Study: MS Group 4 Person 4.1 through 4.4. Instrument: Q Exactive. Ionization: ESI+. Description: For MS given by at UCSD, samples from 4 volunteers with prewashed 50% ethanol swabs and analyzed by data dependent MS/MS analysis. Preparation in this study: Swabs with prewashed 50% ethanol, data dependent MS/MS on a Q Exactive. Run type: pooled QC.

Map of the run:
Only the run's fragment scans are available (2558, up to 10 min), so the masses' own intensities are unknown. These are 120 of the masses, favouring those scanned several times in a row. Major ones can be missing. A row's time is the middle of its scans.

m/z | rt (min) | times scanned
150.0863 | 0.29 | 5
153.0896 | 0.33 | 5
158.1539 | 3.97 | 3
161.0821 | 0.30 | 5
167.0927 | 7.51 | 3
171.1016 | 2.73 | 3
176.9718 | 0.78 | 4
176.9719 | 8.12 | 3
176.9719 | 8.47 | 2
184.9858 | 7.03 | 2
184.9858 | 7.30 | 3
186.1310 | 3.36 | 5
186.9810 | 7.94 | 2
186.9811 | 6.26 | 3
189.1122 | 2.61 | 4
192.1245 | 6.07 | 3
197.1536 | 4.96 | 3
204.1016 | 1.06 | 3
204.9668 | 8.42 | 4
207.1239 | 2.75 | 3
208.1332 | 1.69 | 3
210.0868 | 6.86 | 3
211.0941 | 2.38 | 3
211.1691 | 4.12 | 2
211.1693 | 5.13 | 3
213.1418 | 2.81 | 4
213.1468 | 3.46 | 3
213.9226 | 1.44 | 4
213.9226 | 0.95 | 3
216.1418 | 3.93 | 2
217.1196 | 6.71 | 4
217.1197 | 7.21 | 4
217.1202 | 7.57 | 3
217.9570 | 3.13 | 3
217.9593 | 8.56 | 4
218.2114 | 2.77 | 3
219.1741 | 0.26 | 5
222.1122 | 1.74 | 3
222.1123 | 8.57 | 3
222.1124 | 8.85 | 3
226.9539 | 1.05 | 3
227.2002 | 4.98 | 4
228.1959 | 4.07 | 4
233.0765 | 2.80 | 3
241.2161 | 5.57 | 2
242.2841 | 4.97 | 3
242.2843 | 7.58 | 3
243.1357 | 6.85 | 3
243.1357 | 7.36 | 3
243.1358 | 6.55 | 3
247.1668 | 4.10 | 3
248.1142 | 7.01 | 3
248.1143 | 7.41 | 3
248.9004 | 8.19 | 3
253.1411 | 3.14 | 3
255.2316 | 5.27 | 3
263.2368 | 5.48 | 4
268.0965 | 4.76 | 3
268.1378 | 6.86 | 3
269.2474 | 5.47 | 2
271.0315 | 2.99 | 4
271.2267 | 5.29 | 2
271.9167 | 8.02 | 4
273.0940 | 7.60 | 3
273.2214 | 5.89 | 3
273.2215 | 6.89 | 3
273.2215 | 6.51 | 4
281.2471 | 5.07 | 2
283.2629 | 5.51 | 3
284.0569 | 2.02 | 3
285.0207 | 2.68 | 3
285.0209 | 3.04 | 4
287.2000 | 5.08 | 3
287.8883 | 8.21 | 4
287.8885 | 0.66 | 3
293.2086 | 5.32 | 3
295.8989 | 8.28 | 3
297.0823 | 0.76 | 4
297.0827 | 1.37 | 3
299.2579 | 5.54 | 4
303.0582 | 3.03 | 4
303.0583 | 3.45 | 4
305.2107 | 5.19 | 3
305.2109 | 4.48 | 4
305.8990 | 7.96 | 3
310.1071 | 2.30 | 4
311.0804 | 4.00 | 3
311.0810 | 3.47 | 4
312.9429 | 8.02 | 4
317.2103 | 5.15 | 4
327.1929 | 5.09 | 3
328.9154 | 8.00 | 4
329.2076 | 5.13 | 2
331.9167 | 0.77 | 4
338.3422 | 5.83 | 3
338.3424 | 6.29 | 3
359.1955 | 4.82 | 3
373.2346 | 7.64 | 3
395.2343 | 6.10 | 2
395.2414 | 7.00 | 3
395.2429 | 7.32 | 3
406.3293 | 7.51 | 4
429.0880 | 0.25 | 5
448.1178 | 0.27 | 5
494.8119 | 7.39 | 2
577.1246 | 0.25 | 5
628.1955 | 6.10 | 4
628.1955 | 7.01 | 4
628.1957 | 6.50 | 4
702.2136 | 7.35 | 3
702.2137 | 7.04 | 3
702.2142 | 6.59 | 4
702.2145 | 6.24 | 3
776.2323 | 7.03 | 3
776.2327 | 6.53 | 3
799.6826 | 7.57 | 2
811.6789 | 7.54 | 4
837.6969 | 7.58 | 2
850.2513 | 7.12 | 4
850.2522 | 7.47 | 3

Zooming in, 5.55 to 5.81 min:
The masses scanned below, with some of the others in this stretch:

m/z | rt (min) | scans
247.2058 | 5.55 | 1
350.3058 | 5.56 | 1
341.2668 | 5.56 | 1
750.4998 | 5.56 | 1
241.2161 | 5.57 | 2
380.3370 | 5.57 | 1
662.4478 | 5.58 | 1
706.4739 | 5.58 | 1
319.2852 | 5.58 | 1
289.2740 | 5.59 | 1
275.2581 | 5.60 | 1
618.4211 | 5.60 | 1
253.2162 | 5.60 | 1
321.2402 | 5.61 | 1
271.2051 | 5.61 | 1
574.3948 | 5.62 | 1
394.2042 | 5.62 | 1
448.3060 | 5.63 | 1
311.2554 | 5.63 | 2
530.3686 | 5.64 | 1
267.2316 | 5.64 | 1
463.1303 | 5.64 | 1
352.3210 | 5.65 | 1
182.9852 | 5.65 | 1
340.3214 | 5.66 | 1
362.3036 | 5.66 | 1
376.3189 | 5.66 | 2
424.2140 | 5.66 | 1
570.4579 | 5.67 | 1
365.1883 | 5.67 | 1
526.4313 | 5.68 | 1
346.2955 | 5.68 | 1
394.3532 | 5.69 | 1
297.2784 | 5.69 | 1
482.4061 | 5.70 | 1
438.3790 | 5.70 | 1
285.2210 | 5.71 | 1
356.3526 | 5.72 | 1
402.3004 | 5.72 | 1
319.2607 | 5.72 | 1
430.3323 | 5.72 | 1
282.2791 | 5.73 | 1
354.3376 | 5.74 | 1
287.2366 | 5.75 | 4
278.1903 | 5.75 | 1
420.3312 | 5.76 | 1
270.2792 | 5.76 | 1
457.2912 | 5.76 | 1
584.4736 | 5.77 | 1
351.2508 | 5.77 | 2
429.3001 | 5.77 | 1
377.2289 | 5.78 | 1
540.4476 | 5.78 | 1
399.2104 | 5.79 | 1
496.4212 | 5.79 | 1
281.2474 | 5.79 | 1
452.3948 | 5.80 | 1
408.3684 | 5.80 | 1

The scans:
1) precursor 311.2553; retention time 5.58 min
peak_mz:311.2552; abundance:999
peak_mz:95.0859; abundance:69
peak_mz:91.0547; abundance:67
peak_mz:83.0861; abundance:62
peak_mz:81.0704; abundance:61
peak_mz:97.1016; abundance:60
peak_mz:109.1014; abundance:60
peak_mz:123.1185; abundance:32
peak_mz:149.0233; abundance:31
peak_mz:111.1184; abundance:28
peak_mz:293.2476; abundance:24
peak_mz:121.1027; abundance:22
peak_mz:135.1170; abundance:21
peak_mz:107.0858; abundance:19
Tentative composition C17H36NaO3+. Confidence 0.56.
Assigned peaks: 311.2552 C17H36NaO3+ precursor; 135.1170 C10H15+; 109.1014 C8H13+; 107.0858 C8H11+; 97.1016 C7H13+; 95.0859 C7H11+; 83.0861 C6H11+; 81.0704 C6H9+

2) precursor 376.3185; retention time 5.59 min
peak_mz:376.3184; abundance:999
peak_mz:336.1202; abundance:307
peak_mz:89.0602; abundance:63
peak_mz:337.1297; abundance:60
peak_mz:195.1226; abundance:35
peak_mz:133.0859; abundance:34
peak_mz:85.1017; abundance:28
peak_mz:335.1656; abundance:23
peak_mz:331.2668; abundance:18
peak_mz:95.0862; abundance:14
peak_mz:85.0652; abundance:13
Small ions: 133.0859 C6H13O3+, 89.0602 C4H9O2+, 85.1017 C6H13+.

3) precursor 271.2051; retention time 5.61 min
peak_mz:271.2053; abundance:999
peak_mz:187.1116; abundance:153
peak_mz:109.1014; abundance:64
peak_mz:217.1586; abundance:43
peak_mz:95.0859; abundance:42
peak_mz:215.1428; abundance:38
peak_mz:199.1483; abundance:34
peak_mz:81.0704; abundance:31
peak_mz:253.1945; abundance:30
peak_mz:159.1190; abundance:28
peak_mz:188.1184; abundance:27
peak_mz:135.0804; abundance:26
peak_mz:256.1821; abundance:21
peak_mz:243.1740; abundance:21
Tentative composition C19H27O+. Confidence 0.64.
Assigned peaks: 271.2053 C19H27O+ precursor; 256.1821 C18H24O+•; 243.1740 C17H23O+ loss of C2H4; 217.1586 C15H21O+ loss of C4H6; 215.1428 C15H19O+ loss of C4H8; 199.1483 C15H19+ loss of C4H8O; 187.1116 C13H15O+ loss of C6H12; 135.0804 C9H11O+ loss of C10H16; 109.1014 C8H13+ loss of C11H14O; 95.0859 C7H11+ loss of C12H16O; 81.0704 C6H9+ loss of C13H18O

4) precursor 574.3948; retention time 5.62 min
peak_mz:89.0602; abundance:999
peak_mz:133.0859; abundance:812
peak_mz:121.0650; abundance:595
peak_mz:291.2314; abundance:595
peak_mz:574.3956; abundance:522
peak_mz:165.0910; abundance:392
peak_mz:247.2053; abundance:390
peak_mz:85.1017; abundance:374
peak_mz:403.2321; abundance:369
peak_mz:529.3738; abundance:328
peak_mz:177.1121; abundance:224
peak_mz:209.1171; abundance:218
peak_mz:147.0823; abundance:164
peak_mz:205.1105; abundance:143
[M+NH4]+ of C30H52O9; a weak lead is CCCCCCCCCc1ccc(OCCOCCOCCOCCOCCOCCOCCC(=O)O)cc1 or something close to it. Confidence 0.51.
Assigned peaks: 574.3956 C30H56NO9+ precursor; 529.3738 C29H53O8+ loss of CH3NO; 403.2321 C20H35O8+ loss of C10H21NO; 247.2053 C17H27O+; 209.1171 C12H17O3+; 205.1105 C12H15NO2+•; 177.1121 C8H17O4+; 165.0910 C10H13O2+; 133.0859 C6H13O3+; 121.0650 C8H9O+; 89.0602 C4H9O2+; 85.1017 C6H13+
Structure candidates for C30H52O9 [M+NH4]+, most likely first: CCCCCCCCCc1ccc(OCCOCCOCCOCCOCCOCCOCCC(=O)O)cc1: 0.29; CCCCCCCCCc1ccc(OCCOCCOCCOCCOCCOCCOCCOC=O)cc1 (in silico): 0.04; other: 0.67

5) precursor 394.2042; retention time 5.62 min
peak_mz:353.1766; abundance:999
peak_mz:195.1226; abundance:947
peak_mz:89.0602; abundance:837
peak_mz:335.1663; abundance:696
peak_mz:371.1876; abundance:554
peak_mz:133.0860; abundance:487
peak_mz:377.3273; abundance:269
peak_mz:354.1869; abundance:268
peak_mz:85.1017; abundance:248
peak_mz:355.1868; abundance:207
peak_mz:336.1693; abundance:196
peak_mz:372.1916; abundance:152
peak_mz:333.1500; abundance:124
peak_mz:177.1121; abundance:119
Small ions: 133.0860 C6H13O3+, 89.0602 C4H9O2+, 85.1017 C6H13+.

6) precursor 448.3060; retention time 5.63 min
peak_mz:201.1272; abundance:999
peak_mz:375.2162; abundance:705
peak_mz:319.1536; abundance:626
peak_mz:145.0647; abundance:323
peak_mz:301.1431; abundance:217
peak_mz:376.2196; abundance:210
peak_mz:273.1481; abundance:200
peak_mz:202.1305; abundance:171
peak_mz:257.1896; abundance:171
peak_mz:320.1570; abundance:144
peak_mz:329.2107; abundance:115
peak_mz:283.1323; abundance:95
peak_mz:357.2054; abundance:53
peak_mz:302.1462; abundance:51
Ranked ion formulas (unconfirmed): C26H42NO5+, score 0.79. Under C26H42NO5+: peaks explained: 375.2162 C22H31O5+, 329.2107 C21H29O3+, 319.1536 C18H23O5+, 201.1272 C14H17O+, 145.0647 C10H9O+.

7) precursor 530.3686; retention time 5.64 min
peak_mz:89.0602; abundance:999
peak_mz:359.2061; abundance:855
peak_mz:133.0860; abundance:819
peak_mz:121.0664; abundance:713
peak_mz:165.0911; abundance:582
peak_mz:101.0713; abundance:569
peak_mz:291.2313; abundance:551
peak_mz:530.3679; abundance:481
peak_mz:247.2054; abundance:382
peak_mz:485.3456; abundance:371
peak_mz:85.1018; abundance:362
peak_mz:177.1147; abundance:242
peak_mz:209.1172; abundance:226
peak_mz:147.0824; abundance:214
Small ions: 133.0860 C6H13O3+, 101.0713 C4H9N2O+, 89.0602 C4H9O2+, 85.1018 C6H13+.

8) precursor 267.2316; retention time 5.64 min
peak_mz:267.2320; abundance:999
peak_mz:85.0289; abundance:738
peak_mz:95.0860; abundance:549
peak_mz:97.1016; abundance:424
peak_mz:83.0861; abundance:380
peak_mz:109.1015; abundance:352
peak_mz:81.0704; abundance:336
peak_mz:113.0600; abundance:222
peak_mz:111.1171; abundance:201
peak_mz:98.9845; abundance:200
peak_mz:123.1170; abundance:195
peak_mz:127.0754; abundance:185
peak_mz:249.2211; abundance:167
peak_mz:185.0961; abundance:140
Ion formula C17H31O2+; adduct and structure open. Confidence 0.99.
Assigned peaks: 267.2320 C17H31O2+ precursor; 249.2211 C17H29O+ loss of H2O; 127.0754 C7H11O2+ loss of C10H20; 123.1170 C9H15+ loss of C8H16O2; 113.0600 C6H9O2+ loss of C11H22; 111.1171 C8H15+ loss of C9H16O2; 109.1015 C8H13+ loss of C9H18O2; 97.1016 C7H13+ loss of C10H18O2; 95.0860 C7H11+ loss of C10H20O2; 85.0289 C4H5O2+ loss of C13H26; 83.0861 C6H11+ loss of C11H20O2; 81.0704 C6H9+ loss of C11H22O2

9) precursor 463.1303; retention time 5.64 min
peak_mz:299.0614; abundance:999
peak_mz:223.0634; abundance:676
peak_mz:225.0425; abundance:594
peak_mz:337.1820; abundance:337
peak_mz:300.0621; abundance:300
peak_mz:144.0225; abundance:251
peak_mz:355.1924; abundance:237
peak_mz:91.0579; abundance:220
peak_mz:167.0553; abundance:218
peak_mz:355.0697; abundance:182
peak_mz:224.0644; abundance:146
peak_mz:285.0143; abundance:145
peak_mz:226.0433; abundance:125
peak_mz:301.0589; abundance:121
Likely siloxane background ion. Confidence 0.78.

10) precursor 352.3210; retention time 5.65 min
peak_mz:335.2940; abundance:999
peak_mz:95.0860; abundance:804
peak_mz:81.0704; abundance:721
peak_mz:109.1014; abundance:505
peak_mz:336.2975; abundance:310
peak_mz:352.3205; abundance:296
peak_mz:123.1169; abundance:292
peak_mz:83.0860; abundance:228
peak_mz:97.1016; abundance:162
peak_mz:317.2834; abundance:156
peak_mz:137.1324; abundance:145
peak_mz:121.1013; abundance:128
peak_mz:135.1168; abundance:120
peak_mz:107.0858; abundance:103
A weak lead: FA 22:3, C22H38O2, [M+NH4]+. Confidence 0.55.
Assigned peaks: 352.3205 C22H42NO2+ precursor; 335.2940 C22H39O2+ loss of NH3; 317.2834 C22H37O+ loss of H2O + NH3; 137.1324 C10H17+; 135.1168 C10H15+; 123.1169 C9H15+; 121.1013 C9H13+; 109.1014 C8H13+; 107.0858 C8H11+; 97.1016 C7H13+; 95.0860 C7H11+; 83.0860 C6H11+; 81.0704 C6H9+

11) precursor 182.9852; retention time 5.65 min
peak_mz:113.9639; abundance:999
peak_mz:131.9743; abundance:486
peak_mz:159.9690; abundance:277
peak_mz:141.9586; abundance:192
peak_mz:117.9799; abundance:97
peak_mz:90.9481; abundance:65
Likely inorganic or metal-containing ion. Confidence 0.80.

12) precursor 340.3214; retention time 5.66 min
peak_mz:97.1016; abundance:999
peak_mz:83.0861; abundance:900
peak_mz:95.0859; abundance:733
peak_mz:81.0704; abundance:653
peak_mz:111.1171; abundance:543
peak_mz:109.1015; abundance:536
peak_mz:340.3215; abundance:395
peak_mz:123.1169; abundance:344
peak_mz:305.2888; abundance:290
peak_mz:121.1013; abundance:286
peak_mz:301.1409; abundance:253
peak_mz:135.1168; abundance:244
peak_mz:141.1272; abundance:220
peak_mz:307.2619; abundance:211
Ion formula C21H42NO2+; adduct and structure open. Confidence 0.99.
Assigned peaks: 340.3215 C21H42NO2+ precursor; 141.1272 C9H17O+ loss of C12H25NO; 135.1168 C10H15+; 123.1169 C9H15+; 121.1013 C9H13+; 111.1171 C8H15+; 109.1015 C8H13+; 97.1016 C7H13+; 95.0859 C7H11+; 83.0861 C6H11+; 81.0704 C6H9+

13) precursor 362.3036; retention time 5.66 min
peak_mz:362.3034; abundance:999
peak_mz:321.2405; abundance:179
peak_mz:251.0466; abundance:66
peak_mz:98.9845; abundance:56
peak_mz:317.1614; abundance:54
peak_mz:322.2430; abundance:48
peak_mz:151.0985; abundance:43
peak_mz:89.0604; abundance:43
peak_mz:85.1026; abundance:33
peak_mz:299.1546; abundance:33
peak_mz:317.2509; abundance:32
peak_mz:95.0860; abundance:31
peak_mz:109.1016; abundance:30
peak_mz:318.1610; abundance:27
Ion formula C21H41NNaO2+; adduct and structure open. Another ion of the same compound would help confirm this.

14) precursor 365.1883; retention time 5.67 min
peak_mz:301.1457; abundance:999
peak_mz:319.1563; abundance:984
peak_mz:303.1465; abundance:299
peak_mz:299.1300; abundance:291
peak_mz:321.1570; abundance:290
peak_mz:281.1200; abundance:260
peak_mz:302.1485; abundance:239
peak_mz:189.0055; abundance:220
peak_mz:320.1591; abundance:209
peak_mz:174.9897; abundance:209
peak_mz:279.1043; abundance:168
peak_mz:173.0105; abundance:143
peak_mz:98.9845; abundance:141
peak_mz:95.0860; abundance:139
Small ions: 95.0860 C7H11+.

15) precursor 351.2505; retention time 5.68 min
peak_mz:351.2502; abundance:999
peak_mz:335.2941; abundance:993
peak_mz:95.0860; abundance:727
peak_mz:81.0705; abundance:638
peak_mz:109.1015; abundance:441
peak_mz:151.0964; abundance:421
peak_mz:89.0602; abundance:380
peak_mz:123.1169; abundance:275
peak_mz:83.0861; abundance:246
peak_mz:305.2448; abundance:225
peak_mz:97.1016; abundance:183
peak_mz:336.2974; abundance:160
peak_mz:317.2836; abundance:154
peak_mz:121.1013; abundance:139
C19H36NaO4+; most likely C19H36O4 as [M+Na]+. No structure assigned. Confidence 0.85.
Assigned peaks: 351.2502 C19H36NaO4+ precursor; 305.2448 C18H34NaO2+ loss of CH2O2; 151.0964 C6H15O4+; 123.1169 C9H15+; 121.1013 C9H13+; 109.1015 C8H13+; 97.1016 C7H13+; 95.0860 C7H11+; 83.0861 C6H11+; 81.0705 C6H9+

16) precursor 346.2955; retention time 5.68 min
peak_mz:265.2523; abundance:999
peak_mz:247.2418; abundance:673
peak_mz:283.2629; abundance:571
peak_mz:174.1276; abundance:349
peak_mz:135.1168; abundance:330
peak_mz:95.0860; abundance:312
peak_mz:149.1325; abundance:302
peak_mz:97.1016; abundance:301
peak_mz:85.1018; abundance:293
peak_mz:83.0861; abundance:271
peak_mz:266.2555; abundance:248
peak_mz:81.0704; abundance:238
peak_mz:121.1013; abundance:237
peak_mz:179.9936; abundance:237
Ion formula C19H40NO4+; adduct and structure open. Confidence 0.98. Class: Fatty Acyls.
Assigned peaks: 283.2629 C18H35O2+ loss of CH5NO2; 265.2523 C18H33O+; 247.2418 C18H31+; 174.1276 C12H16N+; 149.1325 C11H17+; 135.1168 C10H15+; 121.1013 C9H13+; 97.1016 C7H13+; 95.0860 C7H11+; 85.1018 C6H13+; 83.0861 C6H11+; 81.0704 C6H9+

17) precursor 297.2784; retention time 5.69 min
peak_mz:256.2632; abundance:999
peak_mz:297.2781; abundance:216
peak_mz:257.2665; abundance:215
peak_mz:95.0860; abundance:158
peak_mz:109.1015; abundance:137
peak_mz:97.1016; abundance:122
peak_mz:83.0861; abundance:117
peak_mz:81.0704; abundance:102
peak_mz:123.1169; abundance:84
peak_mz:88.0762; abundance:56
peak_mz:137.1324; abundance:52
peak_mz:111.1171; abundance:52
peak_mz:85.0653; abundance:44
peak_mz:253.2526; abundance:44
C19H37O2+; most likely C19H36O2 as [M+H]+. No structure assigned. Some main peaks are unassigned, so the spectrum may be mixed.

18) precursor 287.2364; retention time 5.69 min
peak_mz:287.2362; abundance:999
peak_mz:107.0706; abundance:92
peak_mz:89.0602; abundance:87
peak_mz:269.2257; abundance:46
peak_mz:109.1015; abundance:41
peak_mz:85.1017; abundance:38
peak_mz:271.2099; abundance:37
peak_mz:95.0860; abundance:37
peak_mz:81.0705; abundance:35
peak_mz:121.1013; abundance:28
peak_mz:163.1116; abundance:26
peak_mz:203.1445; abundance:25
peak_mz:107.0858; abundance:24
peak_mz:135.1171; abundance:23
Tentative composition C20H31O+. Confidence 0.76.
Assigned peaks: 287.2362 C20H31O+ precursor; 203.1445 C14H19O+ loss of C6H12; 163.1116 C11H15O+ loss of C9H16; 135.1171 C10H15+ loss of C10H16O; 121.1013 C9H13+ loss of C11H18O; 109.1015 C8H13+ loss of C12H18O; 107.0858 C8H11+ loss of C12H20O; 95.0860 C7H11+ loss of C13H20O; 85.1017 C6H13+; 81.0705 C6H9+

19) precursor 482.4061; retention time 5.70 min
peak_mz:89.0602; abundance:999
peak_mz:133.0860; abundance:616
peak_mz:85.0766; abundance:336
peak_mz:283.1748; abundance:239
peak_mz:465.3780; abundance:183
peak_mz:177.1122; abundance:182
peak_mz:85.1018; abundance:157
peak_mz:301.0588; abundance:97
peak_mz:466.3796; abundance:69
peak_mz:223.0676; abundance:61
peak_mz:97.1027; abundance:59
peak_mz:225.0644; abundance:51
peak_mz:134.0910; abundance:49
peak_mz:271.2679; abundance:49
C25H56NO7+; most likely C25H52O7 as [M+NH4]+. No structure assigned. Confidence 0.81. Class: Organooxygen compounds. This scan alone may not settle the call.
Assigned peaks: 465.3780 C25H53O7+ loss of NH3; 283.1748 C12H27O7+ loss of C13H29N; 85.1018 C6H13+
Structure candidates for C25H52O7 [M+NH4]+, most likely first: CCCCCCCCCCCCCOCCOCCOCCOCCOCCOCCO: 0.22; CCCCCCCCCCCC(C)OCCOCCOCCOCCOCCOCCO (in silico): 0.06; other: 0.72

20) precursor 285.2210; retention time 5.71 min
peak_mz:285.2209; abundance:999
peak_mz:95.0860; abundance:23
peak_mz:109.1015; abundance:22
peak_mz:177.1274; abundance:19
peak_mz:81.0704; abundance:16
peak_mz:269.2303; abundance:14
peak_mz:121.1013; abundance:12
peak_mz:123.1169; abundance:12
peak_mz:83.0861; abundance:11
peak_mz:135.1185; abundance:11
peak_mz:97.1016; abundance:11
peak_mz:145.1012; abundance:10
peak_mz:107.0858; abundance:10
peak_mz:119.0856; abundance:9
Ion formula C20H29O+; adduct and structure open. Confidence 0.98.
Assigned peaks: 285.2209 C20H29O+ precursor; 177.1274 C12H17O+ loss of C8H12; 145.1012 C11H13+ loss of C9H16O; 123.1169 C9H15+ loss of C11H14O; 121.1013 C9H13+ loss of C11H16O; 119.0856 C9H11+ loss of C11H18O; 109.1015 C8H13+ loss of C12H16O; 107.0858 C8H11+ loss of C12H18O; 97.1016 C7H13+ loss of C13H16O; 95.0860 C7H11+ loss of C13H18O; 83.0861 C6H11+; 81.0704 C6H9+

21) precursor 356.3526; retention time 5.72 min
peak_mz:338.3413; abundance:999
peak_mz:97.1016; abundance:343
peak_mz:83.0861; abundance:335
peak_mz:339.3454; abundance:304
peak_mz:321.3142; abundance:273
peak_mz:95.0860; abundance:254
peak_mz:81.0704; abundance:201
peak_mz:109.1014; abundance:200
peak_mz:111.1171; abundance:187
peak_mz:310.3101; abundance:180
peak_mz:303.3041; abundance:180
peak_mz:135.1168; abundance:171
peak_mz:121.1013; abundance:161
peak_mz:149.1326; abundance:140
C22H46NO2+; most likely C22H45NO2 as [M+H]+. No structure assigned. Confidence 0.89. Class: Fatty Acyls.
Assigned peaks: 338.3413 C22H44NO+ loss of H2O; 310.3101 C20H40NO+ loss of C2H6O; 149.1326 C11H17+; 135.1168 C10H15+; 121.1013 C9H13+; 111.1171 C8H15+; 109.1014 C8H13+; 97.1016 C7H13+; 95.0860 C7H11+; 83.0861 C6H11+; 81.0704 C6H9+

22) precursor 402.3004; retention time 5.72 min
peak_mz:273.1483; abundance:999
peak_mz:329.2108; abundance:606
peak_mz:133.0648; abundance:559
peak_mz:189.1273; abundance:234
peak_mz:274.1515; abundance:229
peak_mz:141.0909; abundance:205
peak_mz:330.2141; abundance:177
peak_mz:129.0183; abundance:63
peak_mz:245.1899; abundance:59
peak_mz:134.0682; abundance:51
Ranked ion formulas (unconfirmed): C25H40NO3+, score 0.87. Top candidate: [M+H]+ of C25H39NO3. Under C25H40NO3+: fragment formulas: 329.2108 C21H29O3+, 273.1483 C17H21O3+, 245.1899 C17H25O+, 189.1273 C13H17O+, 141.0909 C8H13O2+, 133.0648 C9H9O+.

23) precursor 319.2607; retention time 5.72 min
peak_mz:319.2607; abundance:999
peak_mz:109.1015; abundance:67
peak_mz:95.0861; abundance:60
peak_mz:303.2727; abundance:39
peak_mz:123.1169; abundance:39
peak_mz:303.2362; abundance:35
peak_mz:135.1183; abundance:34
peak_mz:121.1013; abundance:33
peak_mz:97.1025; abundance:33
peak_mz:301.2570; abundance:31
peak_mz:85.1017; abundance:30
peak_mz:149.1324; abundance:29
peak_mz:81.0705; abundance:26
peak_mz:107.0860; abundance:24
Elutes with scan 17, and the two masses fit one molecule, C19H36O2, as [M+H]+ there and [M+Na]+ here. So this ion is probably C19H36NaO2+.

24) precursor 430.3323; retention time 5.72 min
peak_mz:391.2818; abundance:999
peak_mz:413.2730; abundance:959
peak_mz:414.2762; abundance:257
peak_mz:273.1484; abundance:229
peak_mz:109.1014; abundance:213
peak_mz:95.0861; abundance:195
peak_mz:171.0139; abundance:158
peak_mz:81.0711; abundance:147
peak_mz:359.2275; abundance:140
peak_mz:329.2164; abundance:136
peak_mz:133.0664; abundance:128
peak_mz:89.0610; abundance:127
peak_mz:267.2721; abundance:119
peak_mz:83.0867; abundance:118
Tentative composition C27H44NO3+. This scan alone may not settle the call. Some main peaks are unassigned, so the spectrum may be mixed.

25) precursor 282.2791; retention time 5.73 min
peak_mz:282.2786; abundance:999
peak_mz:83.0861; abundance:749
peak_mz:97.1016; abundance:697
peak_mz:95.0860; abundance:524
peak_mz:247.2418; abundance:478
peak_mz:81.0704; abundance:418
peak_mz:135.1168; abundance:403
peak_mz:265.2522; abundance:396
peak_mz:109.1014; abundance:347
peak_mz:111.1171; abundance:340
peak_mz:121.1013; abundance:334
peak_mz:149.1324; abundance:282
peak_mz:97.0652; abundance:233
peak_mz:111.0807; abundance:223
A weak lead: FA 18:1 amide, C18H35NO, [M+H]+. Confidence 0.63.
Assigned peaks: 282.2786 C18H36NO+ precursor; 265.2522 C18H33O+ loss of NH3; 247.2418 C18H31+ loss of H2O + NH3; 149.1324 C11H17+; 135.1168 C10H15+; 121.1013 C9H13+; 111.1171 C8H15+ loss of C10H21NO; 111.0807 C7H11O+ loss of C11H25N; 109.1014 C8H13+ loss of C10H23NO; 97.1016 C7H13+ loss of C11H23NO; 97.0652 C6H9O+ loss of C12H27N; 95.0860 C7H11+ loss of C11H25NO; 83.0861 C6H11+ loss of C12H25NO; 81.0704 C6H9+

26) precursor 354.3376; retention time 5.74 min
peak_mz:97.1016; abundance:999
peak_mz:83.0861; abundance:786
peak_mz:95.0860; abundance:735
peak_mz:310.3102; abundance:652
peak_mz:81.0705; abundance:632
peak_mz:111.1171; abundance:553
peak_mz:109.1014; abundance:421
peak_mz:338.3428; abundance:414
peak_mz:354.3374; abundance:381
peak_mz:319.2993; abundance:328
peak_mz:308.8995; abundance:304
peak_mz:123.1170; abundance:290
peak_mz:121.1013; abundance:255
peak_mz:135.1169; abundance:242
Tentative composition C22H44NO2+. The call may need more than this one scan. Confidence 0.60.
Assigned peaks: 354.3374 C22H44NO2+ precursor; 319.2993 C22H39O+ loss of H2O + NH3; 310.3102 C20H40NO+ loss of C2H4O; 135.1169 C10H15+; 123.1170 C9H15+; 121.1013 C9H13+; 111.1171 C8H15+; 109.1014 C8H13+; 97.1016 C7H13+; 95.0860 C7H11+; 83.0861 C6H11+; 81.0705 C6H9+

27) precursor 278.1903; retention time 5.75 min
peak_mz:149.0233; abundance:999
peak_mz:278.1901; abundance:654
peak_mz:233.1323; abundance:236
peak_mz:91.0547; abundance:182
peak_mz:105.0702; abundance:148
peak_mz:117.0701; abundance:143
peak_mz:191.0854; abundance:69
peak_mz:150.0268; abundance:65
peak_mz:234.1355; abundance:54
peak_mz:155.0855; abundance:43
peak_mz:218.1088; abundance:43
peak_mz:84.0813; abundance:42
Ion formula C20H24N+; adduct and structure open.

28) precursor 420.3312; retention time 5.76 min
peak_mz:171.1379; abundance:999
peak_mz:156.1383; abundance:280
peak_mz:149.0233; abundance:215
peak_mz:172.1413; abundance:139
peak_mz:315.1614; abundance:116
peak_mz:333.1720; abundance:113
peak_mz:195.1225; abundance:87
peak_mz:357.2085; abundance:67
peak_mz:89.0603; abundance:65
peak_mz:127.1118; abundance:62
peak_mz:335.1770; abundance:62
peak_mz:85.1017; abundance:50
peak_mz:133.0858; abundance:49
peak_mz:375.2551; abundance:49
Ion formula C22H46NO6+; adduct and structure open. Confidence 0.95.
Assigned peaks: 195.1225 C8H19O5+; 171.1379 C10H19O2+; 156.1383 C9H18NO+; 127.1118 C8H15O+; 85.1017 C6H13+

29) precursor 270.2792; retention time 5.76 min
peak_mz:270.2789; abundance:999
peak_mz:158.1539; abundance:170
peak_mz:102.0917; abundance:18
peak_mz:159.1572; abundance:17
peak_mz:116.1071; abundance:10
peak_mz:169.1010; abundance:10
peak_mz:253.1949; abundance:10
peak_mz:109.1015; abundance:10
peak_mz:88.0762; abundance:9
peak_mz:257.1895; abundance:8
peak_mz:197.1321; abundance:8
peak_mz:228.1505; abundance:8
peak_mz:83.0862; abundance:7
C17H36NO+; most likely C17H35NO as [M+H]+. No structure assigned. Confidence 0.93.
Assigned peaks: 270.2789 C17H36NO+ precursor; 158.1539 C9H20NO+ loss of C8H16; 116.1071 C6H14NO+ loss of C11H22; 109.1015 C8H13+; 102.0917 C5H12NO+ loss of C12H24; 88.0762 C4H10NO+ loss of C13H26; 83.0862 C6H11+ loss of C11H25NO
Structure candidates for C17H35NO [M+H]+, most likely first: N-octylnonanamide, CCCCCCCCNC(=O)CCCCCCCC: 0.14; N-(2-ethylhexyl)-3,5,5-trimethylhexanamide, CCCCC(CC)CNC(=O)CC(C)CC(C)(C)C: 0.09; 7-methyl-N-octyloctanamide, CCCCCCCCNC(=O)CCCCCC(C)C: 0.06; other: 0.71

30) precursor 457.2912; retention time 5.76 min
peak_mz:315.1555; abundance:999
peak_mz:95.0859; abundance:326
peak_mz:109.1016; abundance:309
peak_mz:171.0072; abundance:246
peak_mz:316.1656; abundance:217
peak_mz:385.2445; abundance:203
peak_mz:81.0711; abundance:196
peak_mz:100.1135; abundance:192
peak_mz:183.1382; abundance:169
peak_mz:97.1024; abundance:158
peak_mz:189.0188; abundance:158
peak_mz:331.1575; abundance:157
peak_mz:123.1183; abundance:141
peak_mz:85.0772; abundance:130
Small ions: 109.1016 C8H13+, 95.0859 C7H11+.

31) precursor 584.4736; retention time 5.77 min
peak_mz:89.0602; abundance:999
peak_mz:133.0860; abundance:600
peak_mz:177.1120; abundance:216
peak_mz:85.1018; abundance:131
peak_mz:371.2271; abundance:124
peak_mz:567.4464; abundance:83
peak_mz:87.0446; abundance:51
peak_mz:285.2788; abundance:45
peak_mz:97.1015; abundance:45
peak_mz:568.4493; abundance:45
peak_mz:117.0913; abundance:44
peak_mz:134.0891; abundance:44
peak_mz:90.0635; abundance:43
[M+NH4]+ of C30H62O9; a weak lead is CCCCCCCCCCCCCCOCCOCCOCCOCCOCCOCCOCCOCCO or something close to it. Confidence 0.65. Class: Organooxygen compounds.
Assigned peaks: 567.4464 C30H63O9+ loss of NH3; 371.2271 C16H35O9+; 285.2788 C18H37O2+; 177.1120 C8H17O4+; 133.0860 C6H13O3+; 117.0913 C6H13O2+; 97.1015 C7H13+; 89.0602 C4H9O2+; 87.0446 C4H7O2+; 85.1018 C6H13+

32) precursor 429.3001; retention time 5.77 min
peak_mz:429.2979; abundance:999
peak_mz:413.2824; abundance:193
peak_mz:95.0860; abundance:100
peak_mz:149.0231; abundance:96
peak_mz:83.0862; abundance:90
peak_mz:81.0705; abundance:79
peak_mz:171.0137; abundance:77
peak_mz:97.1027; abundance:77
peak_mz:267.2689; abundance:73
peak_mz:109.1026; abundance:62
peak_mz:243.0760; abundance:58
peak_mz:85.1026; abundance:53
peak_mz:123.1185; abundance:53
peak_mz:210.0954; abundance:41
Small ions: 95.0860 C7H11+, 83.0862 C6H11+, 81.0705 C6H9+.

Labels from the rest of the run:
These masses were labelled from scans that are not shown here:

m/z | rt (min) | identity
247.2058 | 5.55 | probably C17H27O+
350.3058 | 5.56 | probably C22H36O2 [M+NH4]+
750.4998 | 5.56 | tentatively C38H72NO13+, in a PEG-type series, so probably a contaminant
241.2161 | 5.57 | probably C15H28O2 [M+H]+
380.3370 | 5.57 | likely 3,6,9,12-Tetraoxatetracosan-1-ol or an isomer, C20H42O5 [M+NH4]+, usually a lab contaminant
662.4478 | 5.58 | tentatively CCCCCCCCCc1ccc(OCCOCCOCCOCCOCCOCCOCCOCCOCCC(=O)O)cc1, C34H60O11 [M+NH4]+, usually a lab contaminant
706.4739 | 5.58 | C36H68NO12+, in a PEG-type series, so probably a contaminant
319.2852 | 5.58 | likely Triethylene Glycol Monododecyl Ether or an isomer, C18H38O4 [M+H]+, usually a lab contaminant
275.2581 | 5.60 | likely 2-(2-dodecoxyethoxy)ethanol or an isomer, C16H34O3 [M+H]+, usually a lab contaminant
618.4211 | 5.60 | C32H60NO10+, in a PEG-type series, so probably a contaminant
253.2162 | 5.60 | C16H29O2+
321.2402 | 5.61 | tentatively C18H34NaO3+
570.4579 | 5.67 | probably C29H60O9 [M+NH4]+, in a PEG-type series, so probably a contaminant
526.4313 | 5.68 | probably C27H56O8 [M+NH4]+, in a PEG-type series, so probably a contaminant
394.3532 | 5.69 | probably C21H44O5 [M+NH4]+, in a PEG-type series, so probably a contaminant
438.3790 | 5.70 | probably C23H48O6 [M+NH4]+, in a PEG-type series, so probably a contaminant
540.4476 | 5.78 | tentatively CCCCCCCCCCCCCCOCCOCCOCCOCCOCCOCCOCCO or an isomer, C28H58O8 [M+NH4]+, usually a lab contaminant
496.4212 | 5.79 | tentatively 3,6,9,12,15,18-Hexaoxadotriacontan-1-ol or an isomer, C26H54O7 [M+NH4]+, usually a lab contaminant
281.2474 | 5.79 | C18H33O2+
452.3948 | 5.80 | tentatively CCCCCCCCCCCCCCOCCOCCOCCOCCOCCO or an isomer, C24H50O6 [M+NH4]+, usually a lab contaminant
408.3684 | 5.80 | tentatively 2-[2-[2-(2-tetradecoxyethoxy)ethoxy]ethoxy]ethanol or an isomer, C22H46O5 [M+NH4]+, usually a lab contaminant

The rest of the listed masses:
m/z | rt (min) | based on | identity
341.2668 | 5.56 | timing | probably [M+Na]+ of the molecule that gives 319.2852 (likely Triethylene Glycol Monododecyl Ether or an isomer), usually a lab contaminant
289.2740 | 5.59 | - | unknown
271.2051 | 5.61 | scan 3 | tentatively C19H27O+
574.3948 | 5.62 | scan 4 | tentatively CCCCCCCCCc1ccc(OCCOCCOCCOCCOCCOCCOCCC(=O)O)cc1 or an isomer, C30H52O9 [M+NH4]+, usually a lab contaminant
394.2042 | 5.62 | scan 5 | unknown
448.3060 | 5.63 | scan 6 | unknown
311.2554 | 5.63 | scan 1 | tentatively C17H36NaO3+
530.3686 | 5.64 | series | likely an ethoxylated polymer, in a series 44.026 Da apart in neutral mass
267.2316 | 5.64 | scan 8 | C17H31O2+
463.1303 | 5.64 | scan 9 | probably a siloxane background ion
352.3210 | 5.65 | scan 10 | tentatively FA 22:3, C22H38O2 [M+NH4]+
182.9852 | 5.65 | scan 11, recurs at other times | probably an inorganic or metal-containing ion (perhaps background, or a peak's tail)
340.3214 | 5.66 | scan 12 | C21H42NO2+
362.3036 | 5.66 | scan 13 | probably C21H41NNaO2+
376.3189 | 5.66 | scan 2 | unknown
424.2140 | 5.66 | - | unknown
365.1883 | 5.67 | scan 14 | unknown
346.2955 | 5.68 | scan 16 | C19H40NO4+
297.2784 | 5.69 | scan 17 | probably C19H36O2 [M+H]+ (the spectrum may be mixed)
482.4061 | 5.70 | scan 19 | probably C25H52O7 [M+NH4]+, in a PEG-type series, so probably a contaminant
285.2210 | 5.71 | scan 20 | C20H29O+
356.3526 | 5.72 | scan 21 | probably C22H45NO2 [M+H]+
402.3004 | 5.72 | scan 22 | unknown
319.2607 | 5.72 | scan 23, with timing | probably [M+Na]+ of the molecule that gives 297.2784 (C19H36O2)
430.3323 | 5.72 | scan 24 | tentatively C27H44NO3+ (the spectrum may be mixed)
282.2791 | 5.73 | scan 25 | tentatively FA 18:1 amide, C18H35NO [M+H]+, usually a lab contaminant
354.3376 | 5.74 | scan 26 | tentatively C22H44NO2+
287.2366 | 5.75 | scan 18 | tentatively C20H31O+
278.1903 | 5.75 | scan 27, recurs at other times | probably C20H24N+ (perhaps background, or a peak's tail)
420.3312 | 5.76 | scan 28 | C22H46NO6+
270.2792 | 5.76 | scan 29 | probably C17H35NO [M+H]+
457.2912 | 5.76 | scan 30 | unknown
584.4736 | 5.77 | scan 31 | tentatively CCCCCCCCCCCCCCOCCOCCOCCOCCOCCOCCOCCOCCO or an isomer, C30H62O9 [M+NH4]+, usually a lab contaminant
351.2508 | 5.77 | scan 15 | probably C19H36O4 [M+Na]+
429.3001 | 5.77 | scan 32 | unknown
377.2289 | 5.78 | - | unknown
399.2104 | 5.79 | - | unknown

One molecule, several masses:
- At 5.58 min, 2 masses probably come from one molecule, likely Triethylene Glycol Monododecyl Ether or an isomer (C18H38O4), usually a lab contaminant: 319.2852 [M+H]+ and 341.2668 [M+Na]+.
- At 5.69 min, 2 masses probably come from one molecule, C19H36O2: 297.2784 [M+H]+ and 319.2607 [M+Na]+.